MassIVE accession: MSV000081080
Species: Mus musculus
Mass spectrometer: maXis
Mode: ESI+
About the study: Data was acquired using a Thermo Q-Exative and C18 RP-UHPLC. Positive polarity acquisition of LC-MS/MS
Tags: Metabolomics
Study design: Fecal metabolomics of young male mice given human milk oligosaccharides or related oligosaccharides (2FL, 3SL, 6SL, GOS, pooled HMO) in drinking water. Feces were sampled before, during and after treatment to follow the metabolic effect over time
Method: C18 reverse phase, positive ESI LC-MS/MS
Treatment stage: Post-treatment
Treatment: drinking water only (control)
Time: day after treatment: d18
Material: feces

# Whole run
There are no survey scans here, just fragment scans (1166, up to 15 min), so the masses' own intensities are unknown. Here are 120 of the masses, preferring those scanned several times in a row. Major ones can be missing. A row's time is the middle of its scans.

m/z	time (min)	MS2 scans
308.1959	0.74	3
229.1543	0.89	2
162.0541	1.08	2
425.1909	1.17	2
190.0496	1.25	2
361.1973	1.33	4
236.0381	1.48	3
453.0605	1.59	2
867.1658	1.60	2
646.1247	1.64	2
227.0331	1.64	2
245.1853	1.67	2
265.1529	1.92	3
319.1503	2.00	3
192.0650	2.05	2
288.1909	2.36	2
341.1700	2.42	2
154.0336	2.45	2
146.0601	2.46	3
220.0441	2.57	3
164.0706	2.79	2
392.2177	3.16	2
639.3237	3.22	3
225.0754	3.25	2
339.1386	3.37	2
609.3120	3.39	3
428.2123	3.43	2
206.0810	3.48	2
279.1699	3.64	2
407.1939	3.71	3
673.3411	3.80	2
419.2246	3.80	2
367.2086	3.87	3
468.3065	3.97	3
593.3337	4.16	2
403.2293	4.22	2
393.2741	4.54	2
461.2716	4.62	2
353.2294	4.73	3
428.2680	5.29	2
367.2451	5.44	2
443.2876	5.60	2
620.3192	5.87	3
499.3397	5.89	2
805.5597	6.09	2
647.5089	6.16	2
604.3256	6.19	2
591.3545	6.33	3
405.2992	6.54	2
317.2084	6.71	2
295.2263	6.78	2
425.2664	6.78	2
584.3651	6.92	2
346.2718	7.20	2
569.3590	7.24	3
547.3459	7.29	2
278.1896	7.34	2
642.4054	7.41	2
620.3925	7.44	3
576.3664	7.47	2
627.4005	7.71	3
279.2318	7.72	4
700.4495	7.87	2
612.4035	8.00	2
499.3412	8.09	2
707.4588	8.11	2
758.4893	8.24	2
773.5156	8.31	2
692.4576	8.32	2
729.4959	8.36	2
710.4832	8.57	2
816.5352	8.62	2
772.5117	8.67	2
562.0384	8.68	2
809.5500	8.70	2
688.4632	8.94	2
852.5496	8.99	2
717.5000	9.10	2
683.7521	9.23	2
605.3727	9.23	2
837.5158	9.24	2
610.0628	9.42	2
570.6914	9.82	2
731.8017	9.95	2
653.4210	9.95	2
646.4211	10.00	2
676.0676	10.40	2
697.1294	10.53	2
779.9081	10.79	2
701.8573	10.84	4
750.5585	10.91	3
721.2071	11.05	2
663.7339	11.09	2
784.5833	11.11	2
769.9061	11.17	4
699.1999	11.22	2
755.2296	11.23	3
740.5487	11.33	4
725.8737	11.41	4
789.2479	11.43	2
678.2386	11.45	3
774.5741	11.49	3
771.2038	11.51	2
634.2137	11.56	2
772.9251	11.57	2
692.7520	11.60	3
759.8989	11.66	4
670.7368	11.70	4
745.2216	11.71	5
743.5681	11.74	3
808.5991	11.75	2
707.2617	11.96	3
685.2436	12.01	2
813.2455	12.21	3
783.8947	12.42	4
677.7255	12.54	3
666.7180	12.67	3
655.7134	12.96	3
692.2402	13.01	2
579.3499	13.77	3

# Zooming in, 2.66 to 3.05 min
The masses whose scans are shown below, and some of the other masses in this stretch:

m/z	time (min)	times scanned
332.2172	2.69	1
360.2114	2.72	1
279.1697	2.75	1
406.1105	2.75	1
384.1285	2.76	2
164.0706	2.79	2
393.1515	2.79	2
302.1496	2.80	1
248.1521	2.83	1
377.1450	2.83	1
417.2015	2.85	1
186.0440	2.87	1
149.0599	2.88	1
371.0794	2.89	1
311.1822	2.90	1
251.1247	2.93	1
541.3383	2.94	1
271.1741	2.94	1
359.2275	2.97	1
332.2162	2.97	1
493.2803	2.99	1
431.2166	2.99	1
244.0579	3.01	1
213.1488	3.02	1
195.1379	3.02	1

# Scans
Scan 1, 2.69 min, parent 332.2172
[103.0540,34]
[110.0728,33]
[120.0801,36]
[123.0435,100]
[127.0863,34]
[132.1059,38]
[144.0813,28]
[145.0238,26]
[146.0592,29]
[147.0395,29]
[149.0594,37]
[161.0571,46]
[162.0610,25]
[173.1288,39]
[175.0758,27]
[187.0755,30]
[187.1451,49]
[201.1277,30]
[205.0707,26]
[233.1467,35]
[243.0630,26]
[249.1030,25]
Small ions: 144.0813 C10H10N+, 120.0801 C8H10N+, 103.0540 C8H7+.

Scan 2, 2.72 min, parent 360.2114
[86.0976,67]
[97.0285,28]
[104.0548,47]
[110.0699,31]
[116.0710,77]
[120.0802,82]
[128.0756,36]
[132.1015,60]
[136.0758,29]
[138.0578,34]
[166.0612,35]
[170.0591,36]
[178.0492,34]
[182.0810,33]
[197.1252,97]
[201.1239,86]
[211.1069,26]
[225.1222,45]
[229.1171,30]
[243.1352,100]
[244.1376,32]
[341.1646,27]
C16H30N3O6+; most likely C16H29N3O6 as [M+H]+. No structure assigned. A better scan would help confirm this.
Annotated peaks: 243.1352 = C11H19N2O4+ | 229.1171 = C10H17N2O4+ | 225.1222 = C11H17N2O3+ | 211.1069 = C10H15N2O3+ | 201.1239 = C9H17N2O3+ | 182.0810 = C9H12NO3+ | 178.0492 = C9H8NO3+ | 170.0591 = C11H8NO+ | 166.0612 = C7H8N3O2+ | 136.0758 = C8H10NO+ | 132.1015 = C6H14NO2+ | 120.0802 = C8H10N+ | 116.0710 = C5H10NO2+ | 110.0699 = C5H8N3+ | 97.0285 = C5H5O2+

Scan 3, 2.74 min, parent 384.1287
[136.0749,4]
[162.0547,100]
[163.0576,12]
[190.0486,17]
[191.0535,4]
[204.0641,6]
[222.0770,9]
C17H22NO9+; most likely C17H21NO9 as [M+H]+. No structure assigned.
Annotated peaks: 222.0770 = C11H12NO4+ | 204.0641 = C11H10NO3+ | 190.0486 = C10H8NO3+ | 162.0547 = C9H8NO2+

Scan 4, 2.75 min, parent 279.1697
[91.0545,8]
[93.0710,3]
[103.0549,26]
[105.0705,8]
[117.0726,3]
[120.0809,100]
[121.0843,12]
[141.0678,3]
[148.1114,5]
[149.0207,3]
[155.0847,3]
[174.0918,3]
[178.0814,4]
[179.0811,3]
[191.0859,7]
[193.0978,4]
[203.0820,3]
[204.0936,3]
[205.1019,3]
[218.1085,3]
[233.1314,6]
[M+H]+ of C15H22N2O3; a weak lead is 2-[[(2S)-2-amino-3-phenylpropanoyl]amino]hexanoic acid, CCCCC(NC(=O)C(N)Cc1ccccc1)C(=O)O or something close to it. Class: Carboxylic acids and derivatives.
Annotated peaks: 148.1114 = C10H14N+ | 120.0809 = C8H10N+ | 105.0705 = C8H9+ | 103.0549 = C8H7+ | 91.0545 = C7H7+

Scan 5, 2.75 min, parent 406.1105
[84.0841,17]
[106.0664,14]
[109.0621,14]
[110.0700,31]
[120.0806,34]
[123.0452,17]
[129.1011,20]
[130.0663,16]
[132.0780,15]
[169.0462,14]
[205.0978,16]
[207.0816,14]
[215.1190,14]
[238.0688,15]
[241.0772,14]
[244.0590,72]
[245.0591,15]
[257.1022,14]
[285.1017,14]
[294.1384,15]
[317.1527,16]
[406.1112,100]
Elutes with scan 3, and together they fit one molecule, C17H21NO9, as [M+H]+ there and [M+Na]+ here. The ion is then C17H21NNaO9+.
Annotated peaks: 406.1112 = C17H21NNaO9+ (precursor) | 257.1022 = C12H17O6+ | 169.0462 = C6H10NaO4+ | 132.0780 = C7H11NNa+ | 120.0806 = C8H10N+ | 109.0621 = C5H10NaO+

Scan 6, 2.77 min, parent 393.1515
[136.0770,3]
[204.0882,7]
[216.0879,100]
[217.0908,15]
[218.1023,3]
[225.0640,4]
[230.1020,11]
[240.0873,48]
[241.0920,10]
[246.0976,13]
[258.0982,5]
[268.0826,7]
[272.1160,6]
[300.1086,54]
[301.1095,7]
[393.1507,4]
[M+H]+ of C16H20N6O6; best candidate, uncertain: COC(=O)NC(C(=O)OC)C(O)Cc1c(C)nc2n(C)c3nc[nH]c3c(=O)n12. Class: Carboxylic acids and derivatives.
Annotated peaks: 393.1507 = C16H21N6O6+ (precursor) | 300.1086 = C14H14N5O3+ loss of C2H7NO3 | 216.0879 = C10H10N5O+ | 204.0882 = C9H10N5O+
Structure candidates for C16H20N6O6 [M+H]+, most likely first: COC(=O)NC(C(=O)OC)C(O)Cc1c(C)nc2n(C)c3nc[nH]c3c(=O)n12, p=65% | COC(=O)NC(CC(O)c1c(C)nc2n(C)c3nc[nH]c3c(=O)n12)C(=O)OC (in silico), p=3% | other, p=32%

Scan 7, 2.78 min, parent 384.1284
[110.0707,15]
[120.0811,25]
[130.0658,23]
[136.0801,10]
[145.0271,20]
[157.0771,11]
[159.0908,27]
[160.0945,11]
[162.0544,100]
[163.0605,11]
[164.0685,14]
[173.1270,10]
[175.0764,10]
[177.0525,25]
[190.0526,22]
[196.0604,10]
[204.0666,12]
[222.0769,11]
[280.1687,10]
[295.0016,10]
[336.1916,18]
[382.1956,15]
Ion formula probably C17H22NO9+. A better scan would help confirm this.
Annotated peaks: 222.0769 = C11H12NO4+ | 204.0666 = C11H10NO3+ | 196.0604 = C9H10NO4+ | 162.0544 = C9H8NO2+ | 145.0271 = C9H5O2+ | 130.0658 = C9H8N+ | 120.0811 = C8H10N+

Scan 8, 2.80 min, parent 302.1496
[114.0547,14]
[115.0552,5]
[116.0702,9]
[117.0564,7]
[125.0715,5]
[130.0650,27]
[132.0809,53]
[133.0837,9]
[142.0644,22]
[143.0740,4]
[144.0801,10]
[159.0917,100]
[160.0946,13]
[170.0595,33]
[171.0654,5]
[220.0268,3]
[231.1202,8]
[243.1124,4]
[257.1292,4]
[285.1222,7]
Likely trp-pro, NC(Cc1c[nH]c2ccccc12)C(=O)N1CCCC1C(=O)O or a close isomer (C16H19N3O3, [M+H]+). Class: Carboxylic acids and derivatives.
Annotated peaks: 285.1222 = C16H17N2O3+ loss of NH3 | 257.1292 = C15H17N2O2+ loss of CH3NO | 243.1124 = C14H15N2O2+ loss of C2H5NO | 170.0595 = C11H8NO+ | 159.0917 = C10H11N2+ | 144.0801 = C10H10N+ | 142.0644 = C10H8N+ | 132.0809 = C9H10N+ | 130.0650 = C9H8N+ | 125.0715 = C6H9N2O+ | 116.0702 = C5H10NO2+ | 114.0547 = C5H8NO2+

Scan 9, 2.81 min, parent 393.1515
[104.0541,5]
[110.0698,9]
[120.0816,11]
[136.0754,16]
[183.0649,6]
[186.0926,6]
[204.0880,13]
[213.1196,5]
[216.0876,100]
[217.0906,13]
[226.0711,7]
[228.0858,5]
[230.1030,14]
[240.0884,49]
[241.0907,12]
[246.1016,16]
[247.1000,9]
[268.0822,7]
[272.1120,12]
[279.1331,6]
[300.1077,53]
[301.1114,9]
[M+H]+ of C16H20N6O6; best candidate, uncertain: COC(=O)NC(C(=O)OC)C(O)Cc1c(C)nc2n(C)c3nc[nH]c3c(=O)n12.
Annotated peaks: 300.1077 = C14H14N5O3+ loss of C2H7NO3 | 240.0884 = C12H10N5O+ | 228.0858 = C10H14NO5+ | 204.0880 = C9H10N5O+ | 136.0754 = C8H10NO+ | 120.0816 = C8H10N+
Structure candidates for C16H20N6O6 [M+H]+, most likely first: COC(=O)NC(C(=O)OC)C(O)Cc1c(C)nc2n(C)c3nc[nH]c3c(=O)n12, p=51% | other, p=49%

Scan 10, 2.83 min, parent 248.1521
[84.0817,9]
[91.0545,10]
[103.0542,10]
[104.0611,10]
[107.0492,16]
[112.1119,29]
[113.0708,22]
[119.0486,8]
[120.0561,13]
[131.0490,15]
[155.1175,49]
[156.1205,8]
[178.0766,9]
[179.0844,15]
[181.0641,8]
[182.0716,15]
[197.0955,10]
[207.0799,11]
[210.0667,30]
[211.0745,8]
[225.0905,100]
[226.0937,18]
Small ions: 113.0708 C5H9N2O+, 112.1119 C7H14N+, 84.0817 C5H10N+.

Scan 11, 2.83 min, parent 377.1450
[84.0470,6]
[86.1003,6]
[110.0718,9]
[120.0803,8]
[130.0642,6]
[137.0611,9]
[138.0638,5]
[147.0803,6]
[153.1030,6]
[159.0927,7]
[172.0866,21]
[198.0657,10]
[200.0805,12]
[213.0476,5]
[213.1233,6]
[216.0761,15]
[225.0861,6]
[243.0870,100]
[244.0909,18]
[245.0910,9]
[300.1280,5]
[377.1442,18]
[M+H]+ of C17H20N4O6, probably Riboflavin, Cc1cc2nc3c(=O)[nH]c(=O)nc-3n(CC(O)C(O)C(O)CO)c2cc1C. Class: Pteridines and derivatives.
Annotated peaks: 377.1442 = C17H21N4O6+ (precursor) | 225.0861 = C10H13N2O4+ | 216.0761 = C11H10N3O2+ | 213.1233 = C10H17N2O3+ | 200.0805 = C11H10N3O+ | 198.0657 = C11H8N3O+ | 172.0866 = C10H10N3+ | 153.1030 = C8H13N2O+ | 147.0803 = C10H11O+ | 130.0642 = C9H8N+ | 120.0803 = C8H10N+ | 110.0718 = C5H8N3+
Structure candidates for C17H20N4O6 [M+H]+, most likely first: Riboflavin, Cc1cc2nc3c(=O)[nH]c(=O)nc-3n(CC(O)C(O)C(O)CO)c2cc1C, p=79% | Cc1cc2nc(-c3nnco3)c(=O)n(CC(O)C(O)C(O)CO)c2cc1C, p=7% | Cc1cc2nc3[nH]c(=O)n(CC(O)C(O)C(O)CO)c(=O)c3nc2cc1C, p=4% | other, p=10%

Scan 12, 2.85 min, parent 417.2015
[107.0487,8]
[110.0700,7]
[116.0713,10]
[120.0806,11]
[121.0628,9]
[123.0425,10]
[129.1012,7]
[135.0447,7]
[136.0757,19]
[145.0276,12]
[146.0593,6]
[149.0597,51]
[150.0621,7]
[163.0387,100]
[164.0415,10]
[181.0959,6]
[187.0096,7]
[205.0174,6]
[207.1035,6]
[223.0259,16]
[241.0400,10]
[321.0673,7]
Ion formula probably C22H29N2O6+. A better scan would help confirm this.
Annotated peaks: 181.0959 = C9H13N2O2+ | 163.0387 = C9H7O3+ | 149.0597 = C9H9O2+ | 146.0593 = C9H8NO+ | 145.0276 = C9H5O2+ | 136.0757 = C8H10NO+ | 135.0447 = C8H7O2+ | 129.1012 = C6H13N2O+ | 120.0806 = C8H10N+ | 116.0713 = C5H10NO2+ | 107.0487 = C7H7O+

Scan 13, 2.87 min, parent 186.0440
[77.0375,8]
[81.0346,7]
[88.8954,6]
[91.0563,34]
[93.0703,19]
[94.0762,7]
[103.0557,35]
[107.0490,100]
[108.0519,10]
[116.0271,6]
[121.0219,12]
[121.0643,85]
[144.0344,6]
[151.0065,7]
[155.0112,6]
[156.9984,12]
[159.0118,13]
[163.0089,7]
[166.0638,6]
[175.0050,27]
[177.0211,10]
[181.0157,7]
Unassigned.

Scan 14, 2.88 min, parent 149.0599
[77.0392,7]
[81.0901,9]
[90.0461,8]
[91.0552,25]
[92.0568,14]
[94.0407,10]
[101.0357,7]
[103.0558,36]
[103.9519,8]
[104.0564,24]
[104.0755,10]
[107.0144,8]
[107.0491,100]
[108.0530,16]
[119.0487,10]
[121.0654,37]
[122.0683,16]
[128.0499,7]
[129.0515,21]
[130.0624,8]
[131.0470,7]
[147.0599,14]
C9H9O2+; most likely C9H8O2 as [M+H]+. No structure assigned.
Annotated peaks: 121.0654 = C8H9O+ loss of CO | 119.0487 = C8H7O+ loss of CH2O | 107.0491 = C7H7O+ loss of C2H2O | 91.0552 = C7H7+ loss of C2H2O2 | 77.0392 = C6H5+ loss of C3H4O2

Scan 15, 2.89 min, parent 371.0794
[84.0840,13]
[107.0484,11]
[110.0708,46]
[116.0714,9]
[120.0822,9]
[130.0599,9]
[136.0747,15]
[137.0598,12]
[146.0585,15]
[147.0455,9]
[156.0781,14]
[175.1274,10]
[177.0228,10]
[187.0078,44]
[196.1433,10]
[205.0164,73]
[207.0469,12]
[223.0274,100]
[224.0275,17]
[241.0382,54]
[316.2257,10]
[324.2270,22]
Ion formula probably C19H16ClN2O4+. A better scan would help confirm this.
Annotated peaks: 205.0164 = C10H6ClN2O+ | 137.0598 = C8H9O2+ | 136.0747 = C8H10NO+ | 116.0714 = C5H10NO2+ | 107.0484 = C7H7O+

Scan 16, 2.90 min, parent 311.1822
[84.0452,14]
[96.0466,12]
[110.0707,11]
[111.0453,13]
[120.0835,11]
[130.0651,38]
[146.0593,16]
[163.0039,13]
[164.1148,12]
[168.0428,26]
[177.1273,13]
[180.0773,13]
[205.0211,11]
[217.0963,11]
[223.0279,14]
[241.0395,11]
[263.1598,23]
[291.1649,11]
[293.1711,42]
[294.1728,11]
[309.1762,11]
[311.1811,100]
Losses from the precursor: H2O to 293.1711. Small ions: 130.0651 C9H8N+, 84.0452 C4H6NO+.

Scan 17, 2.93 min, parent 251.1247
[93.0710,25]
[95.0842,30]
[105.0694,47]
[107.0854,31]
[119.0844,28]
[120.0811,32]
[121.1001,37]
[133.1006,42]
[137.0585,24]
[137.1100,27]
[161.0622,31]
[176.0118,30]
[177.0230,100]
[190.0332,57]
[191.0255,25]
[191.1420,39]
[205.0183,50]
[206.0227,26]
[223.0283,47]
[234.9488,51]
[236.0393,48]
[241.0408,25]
Small ions: 107.0854 C8H11+.

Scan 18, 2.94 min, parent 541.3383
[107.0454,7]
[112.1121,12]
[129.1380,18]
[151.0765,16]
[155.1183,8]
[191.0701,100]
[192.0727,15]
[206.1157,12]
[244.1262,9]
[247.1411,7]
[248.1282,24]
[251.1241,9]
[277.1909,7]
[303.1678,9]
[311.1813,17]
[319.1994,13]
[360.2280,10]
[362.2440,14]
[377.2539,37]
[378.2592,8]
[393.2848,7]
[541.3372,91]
C30H45N4O5+; most likely C30H44N4O5 as [M+H]+. No structure assigned.
Annotated peaks: 541.3372 = C30H45N4O5+ (precursor) | 393.2848 = C21H37N4O3+ | 377.2539 = C20H33N4O3+ | 362.2440 = C20H32N3O3+ | 360.2280 = C20H30N3O3+ | 319.1994 = C18H27N2O3+ | 311.1813 = C15H25N3O4+• | 277.1909 = C16H25N2O2+ | 248.1282 = C14H18NO3+ | 191.0701 = C11H11O3+ | 155.1183 = C8H15N2O+ | 129.1380 = C7H17N2+ | 112.1121 = C7H14N+ | 107.0454 = C2H7N2O3+

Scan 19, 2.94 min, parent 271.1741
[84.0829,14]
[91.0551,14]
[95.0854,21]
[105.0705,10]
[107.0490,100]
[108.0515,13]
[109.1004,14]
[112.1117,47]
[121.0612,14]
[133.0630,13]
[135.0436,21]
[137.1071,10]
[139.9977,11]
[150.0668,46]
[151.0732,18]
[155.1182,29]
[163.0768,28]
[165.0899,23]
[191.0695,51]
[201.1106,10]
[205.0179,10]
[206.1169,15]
Small ions: 112.1117 C7H14N+, 95.0854 C7H11+.

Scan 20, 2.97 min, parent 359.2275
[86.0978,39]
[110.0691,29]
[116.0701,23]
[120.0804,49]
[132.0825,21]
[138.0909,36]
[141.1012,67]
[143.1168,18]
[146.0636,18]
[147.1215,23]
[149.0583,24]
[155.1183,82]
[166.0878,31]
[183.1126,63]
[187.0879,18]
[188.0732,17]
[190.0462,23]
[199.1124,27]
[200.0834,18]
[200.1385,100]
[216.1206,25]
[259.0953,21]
C16H31N4O5+; most likely C16H30N4O5 as [M+H]+. No structure assigned. Class: Polypeptides. A better scan would help confirm this.
Annotated peaks: 200.1385 = C9H18N3O2+ | 200.0834 = C13H12O2+• | 199.1124 = C14H15O+ | 190.0462 = C5H8N3O5+ | 183.1126 = C9H15N2O2+ | 155.1183 = C8H15N2O+ | 143.1168 = C7H15N2O+ | 141.1012 = C7H13N2O+ | 138.0909 = C8H12NO+ | 120.0804 = C8H10N+ | 116.0701 = C5H10NO2+
Structure candidates for C16H30N4O5 [M+H]+, most likely first: Asn-Leu-Leu, CC(C)CC(NC(=O)C(CC(C)C)NC(=O)C(N)CC(N)=O)C(=O)O, p=24% | other, p=76%

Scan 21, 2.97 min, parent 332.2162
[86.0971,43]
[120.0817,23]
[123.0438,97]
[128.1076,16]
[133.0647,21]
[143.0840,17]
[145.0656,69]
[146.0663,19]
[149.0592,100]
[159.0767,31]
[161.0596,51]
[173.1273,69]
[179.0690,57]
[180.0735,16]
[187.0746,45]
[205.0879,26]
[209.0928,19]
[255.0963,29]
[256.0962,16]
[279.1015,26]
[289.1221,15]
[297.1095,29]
C15H30N3O5+; most likely C15H29N3O5 as [M+H]+. No structure assigned. Class: Carboxylic acids and derivatives. A better scan would help confirm this.
Annotated peaks: 179.0690 = C10H11O3+ | 173.1273 = C8H17N2O2+ | 161.0596 = C10H9O2+ | 159.0767 = C6H11N2O3+ | 149.0592 = C9H9O2+ | 145.0656 = C10H9O+ | 133.0647 = C9H9O+ | 128.1076 = C7H14NO+ | 123.0438 = C7H7O2+ | 120.0817 = C8H10N+ | 86.0971 = C5H12N+
Structure candidates for C15H29N3O5 [M+H]+, most likely first: Ser-Ile-Ile, CCC(C)C(NC(=O)C(NC(=O)C(N)CO)C(C)CC)C(=O)O, p=7% | Ser-Leu-Leu, CC(C)CC(NC(=O)C(CC(C)C)NC(=O)C(N)CO)C(=O)O, p=3% | Ser-Ile-Leu, CCC(C)C(NC(=O)C(N)CO)C(=O)NC(CC(C)C)C(=O)O, p=3% | other, p=87%

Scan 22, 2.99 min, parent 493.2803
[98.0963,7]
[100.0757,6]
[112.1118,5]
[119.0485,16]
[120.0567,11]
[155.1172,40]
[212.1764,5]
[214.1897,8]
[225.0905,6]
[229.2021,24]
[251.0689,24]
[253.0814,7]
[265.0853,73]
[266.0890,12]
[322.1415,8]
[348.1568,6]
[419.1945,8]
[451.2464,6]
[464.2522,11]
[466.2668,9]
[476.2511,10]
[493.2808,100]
C28H37N4O4+; most likely C28H36N4O4 as [M+H]+. No structure assigned.
Annotated peaks: 493.2808 = C28H37N4O4+ (precursor) | 476.2511 = C28H34N3O4+ loss of NH3 | 466.2668 = C27H36N3O4+ loss of HCN | 464.2522 = C27H34N3O4+ loss of CH3N | 419.1945 = C25H27N2O4+ loss of C3H10N2 | 265.0853 = C17H13O3+ | 251.0689 = C16H11O3+ | 229.2021 = C11H25N4O+ | 225.0905 = C15H13O2+ | 214.1897 = C11H24N3O+ | 155.1172 = C8H15N2O+ | 120.0567 = C8H8O+• | 119.0485 = C8H7O+ | 112.1118 = C7H14N+ | 100.0757 = C5H10NO+ | 98.0963 = C6H12N+
Structure candidates for C28H36N4O4 [M+H]+, most likely first: O=C1C2c3cc(ccc3OC2c2ccc(O)cc2)C2CC(O)=NCCCN1CCCCNCCCN2, p=27% | O=C1CC2NCCCNCCCCN(CCCN1)C(=O)C=Cc1ccc(O)c(c1)Oc1ccc2cc1, p=15% | O=C1CC2NCCCNCCCCN(CCCN1)C(=O)C1c3c(cccc32)OC1c1ccc(O)cc1, p=14% | other, p=44%

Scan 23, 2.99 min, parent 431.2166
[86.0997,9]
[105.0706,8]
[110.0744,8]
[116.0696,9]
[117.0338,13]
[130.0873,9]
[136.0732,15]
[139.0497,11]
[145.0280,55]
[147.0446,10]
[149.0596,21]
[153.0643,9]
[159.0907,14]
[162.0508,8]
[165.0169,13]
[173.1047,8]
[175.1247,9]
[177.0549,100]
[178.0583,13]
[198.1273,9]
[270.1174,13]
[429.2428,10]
Ion formula probably C23H31N2O6+.
Annotated peaks: 198.1273 = C14H16N+ | 177.0549 = C10H9O3+ | 165.0169 = C8H5O4+ | 159.0907 = C10H11N2+ | 149.0596 = C9H9O2+ | 147.0446 = C9H7O2+ | 145.0280 = C9H5O2+ | 139.0497 = C6H7N2O2+ | 117.0338 = C8H5O+ | 116.0696 = C5H10NO2+ | 105.0706 = C8H9+

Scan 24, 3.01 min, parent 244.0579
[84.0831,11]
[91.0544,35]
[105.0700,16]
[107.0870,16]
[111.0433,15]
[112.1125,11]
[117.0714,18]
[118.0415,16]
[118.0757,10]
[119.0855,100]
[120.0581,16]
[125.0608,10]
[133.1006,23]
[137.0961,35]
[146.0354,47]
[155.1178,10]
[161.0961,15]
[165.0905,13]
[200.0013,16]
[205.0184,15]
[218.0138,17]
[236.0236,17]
Ion formula probably C11H11NNaO4+. Another ion of the same compound would help confirm this.

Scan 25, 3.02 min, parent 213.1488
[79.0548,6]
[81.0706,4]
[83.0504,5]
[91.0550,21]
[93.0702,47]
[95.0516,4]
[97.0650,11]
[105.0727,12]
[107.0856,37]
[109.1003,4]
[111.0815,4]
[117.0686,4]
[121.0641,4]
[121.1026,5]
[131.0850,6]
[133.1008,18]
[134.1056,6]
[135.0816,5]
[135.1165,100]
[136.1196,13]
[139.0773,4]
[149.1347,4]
Composition C12H21O3+; not identified further. A better scan would help confirm this.
Annotated peaks: 135.1165 = C10H15+ loss of C2H6O3 | 133.1008 = C10H13+ | 131.0850 = C10H11+ | 117.0686 = C9H9+ | 107.0856 = C8H11+ | 97.0650 = C6H9O+ | 93.0702 = C7H9+ | 91.0550 = C7H7+ | 81.0706 = C6H9+ | 79.0548 = C6H7+
Structure candidates for C12H20O3 [M+H]+, most likely first: Dihydrojasmonic Acid, CCCCCC1C(=O)CCC1CC(=O)O, p=17% | other, p=83%

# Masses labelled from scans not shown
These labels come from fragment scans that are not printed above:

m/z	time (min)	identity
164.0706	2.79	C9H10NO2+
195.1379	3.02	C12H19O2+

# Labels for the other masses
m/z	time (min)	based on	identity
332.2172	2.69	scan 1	unknown
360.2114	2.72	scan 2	probably C16H29N3O6 [M+H]+
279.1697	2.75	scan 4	tentatively 2-[[(2S)-2-amino-3-phenylpropanoyl]amino]hexanoic acid or an isomer, C15H22N2O3 [M+H]+
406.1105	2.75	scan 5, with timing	probably [M+Na]+ of the molecule that gives 384.1285 (C17H21NO9)
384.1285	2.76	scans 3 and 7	probably C17H21NO9 [M+H]+
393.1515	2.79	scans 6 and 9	tentatively COC(=O)NC(C(=O)OC)C(O)Cc1c(C)nc2n(C)c3nc[nH]c3c(=O)n12, C16H20N6O6 [M+H]+
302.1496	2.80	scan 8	likely trp-pro or an isomer, C16H19N3O3 [M+H]+
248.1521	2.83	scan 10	unknown
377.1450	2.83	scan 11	likely Riboflavin, C17H20N4O6 [M+H]+
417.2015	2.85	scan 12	tentatively C22H29N2O6+
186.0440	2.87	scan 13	unknown
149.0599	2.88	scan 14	probably C9H8O2 [M+H]+
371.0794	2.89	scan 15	tentatively C19H16ClN2O4+
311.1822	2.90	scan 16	unknown
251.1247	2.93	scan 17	unknown
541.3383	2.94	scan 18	probably C30H44N4O5 [M+H]+
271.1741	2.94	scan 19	unknown
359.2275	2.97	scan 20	probably C16H30N4O5 [M+H]+
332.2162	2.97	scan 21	probably C15H29N3O5 [M+H]+
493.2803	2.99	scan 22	probably C28H36N4O4 [M+H]+
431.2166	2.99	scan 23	tentatively C23H31N2O6+
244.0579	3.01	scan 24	tentatively C11H11NNaO4+
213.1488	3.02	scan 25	probably C12H21O3+

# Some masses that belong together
- At 2.76 min, 2 masses probably come from one molecule, C17H21NO9: 384.1285 [M+H]+ and 406.1105 [M+Na]+.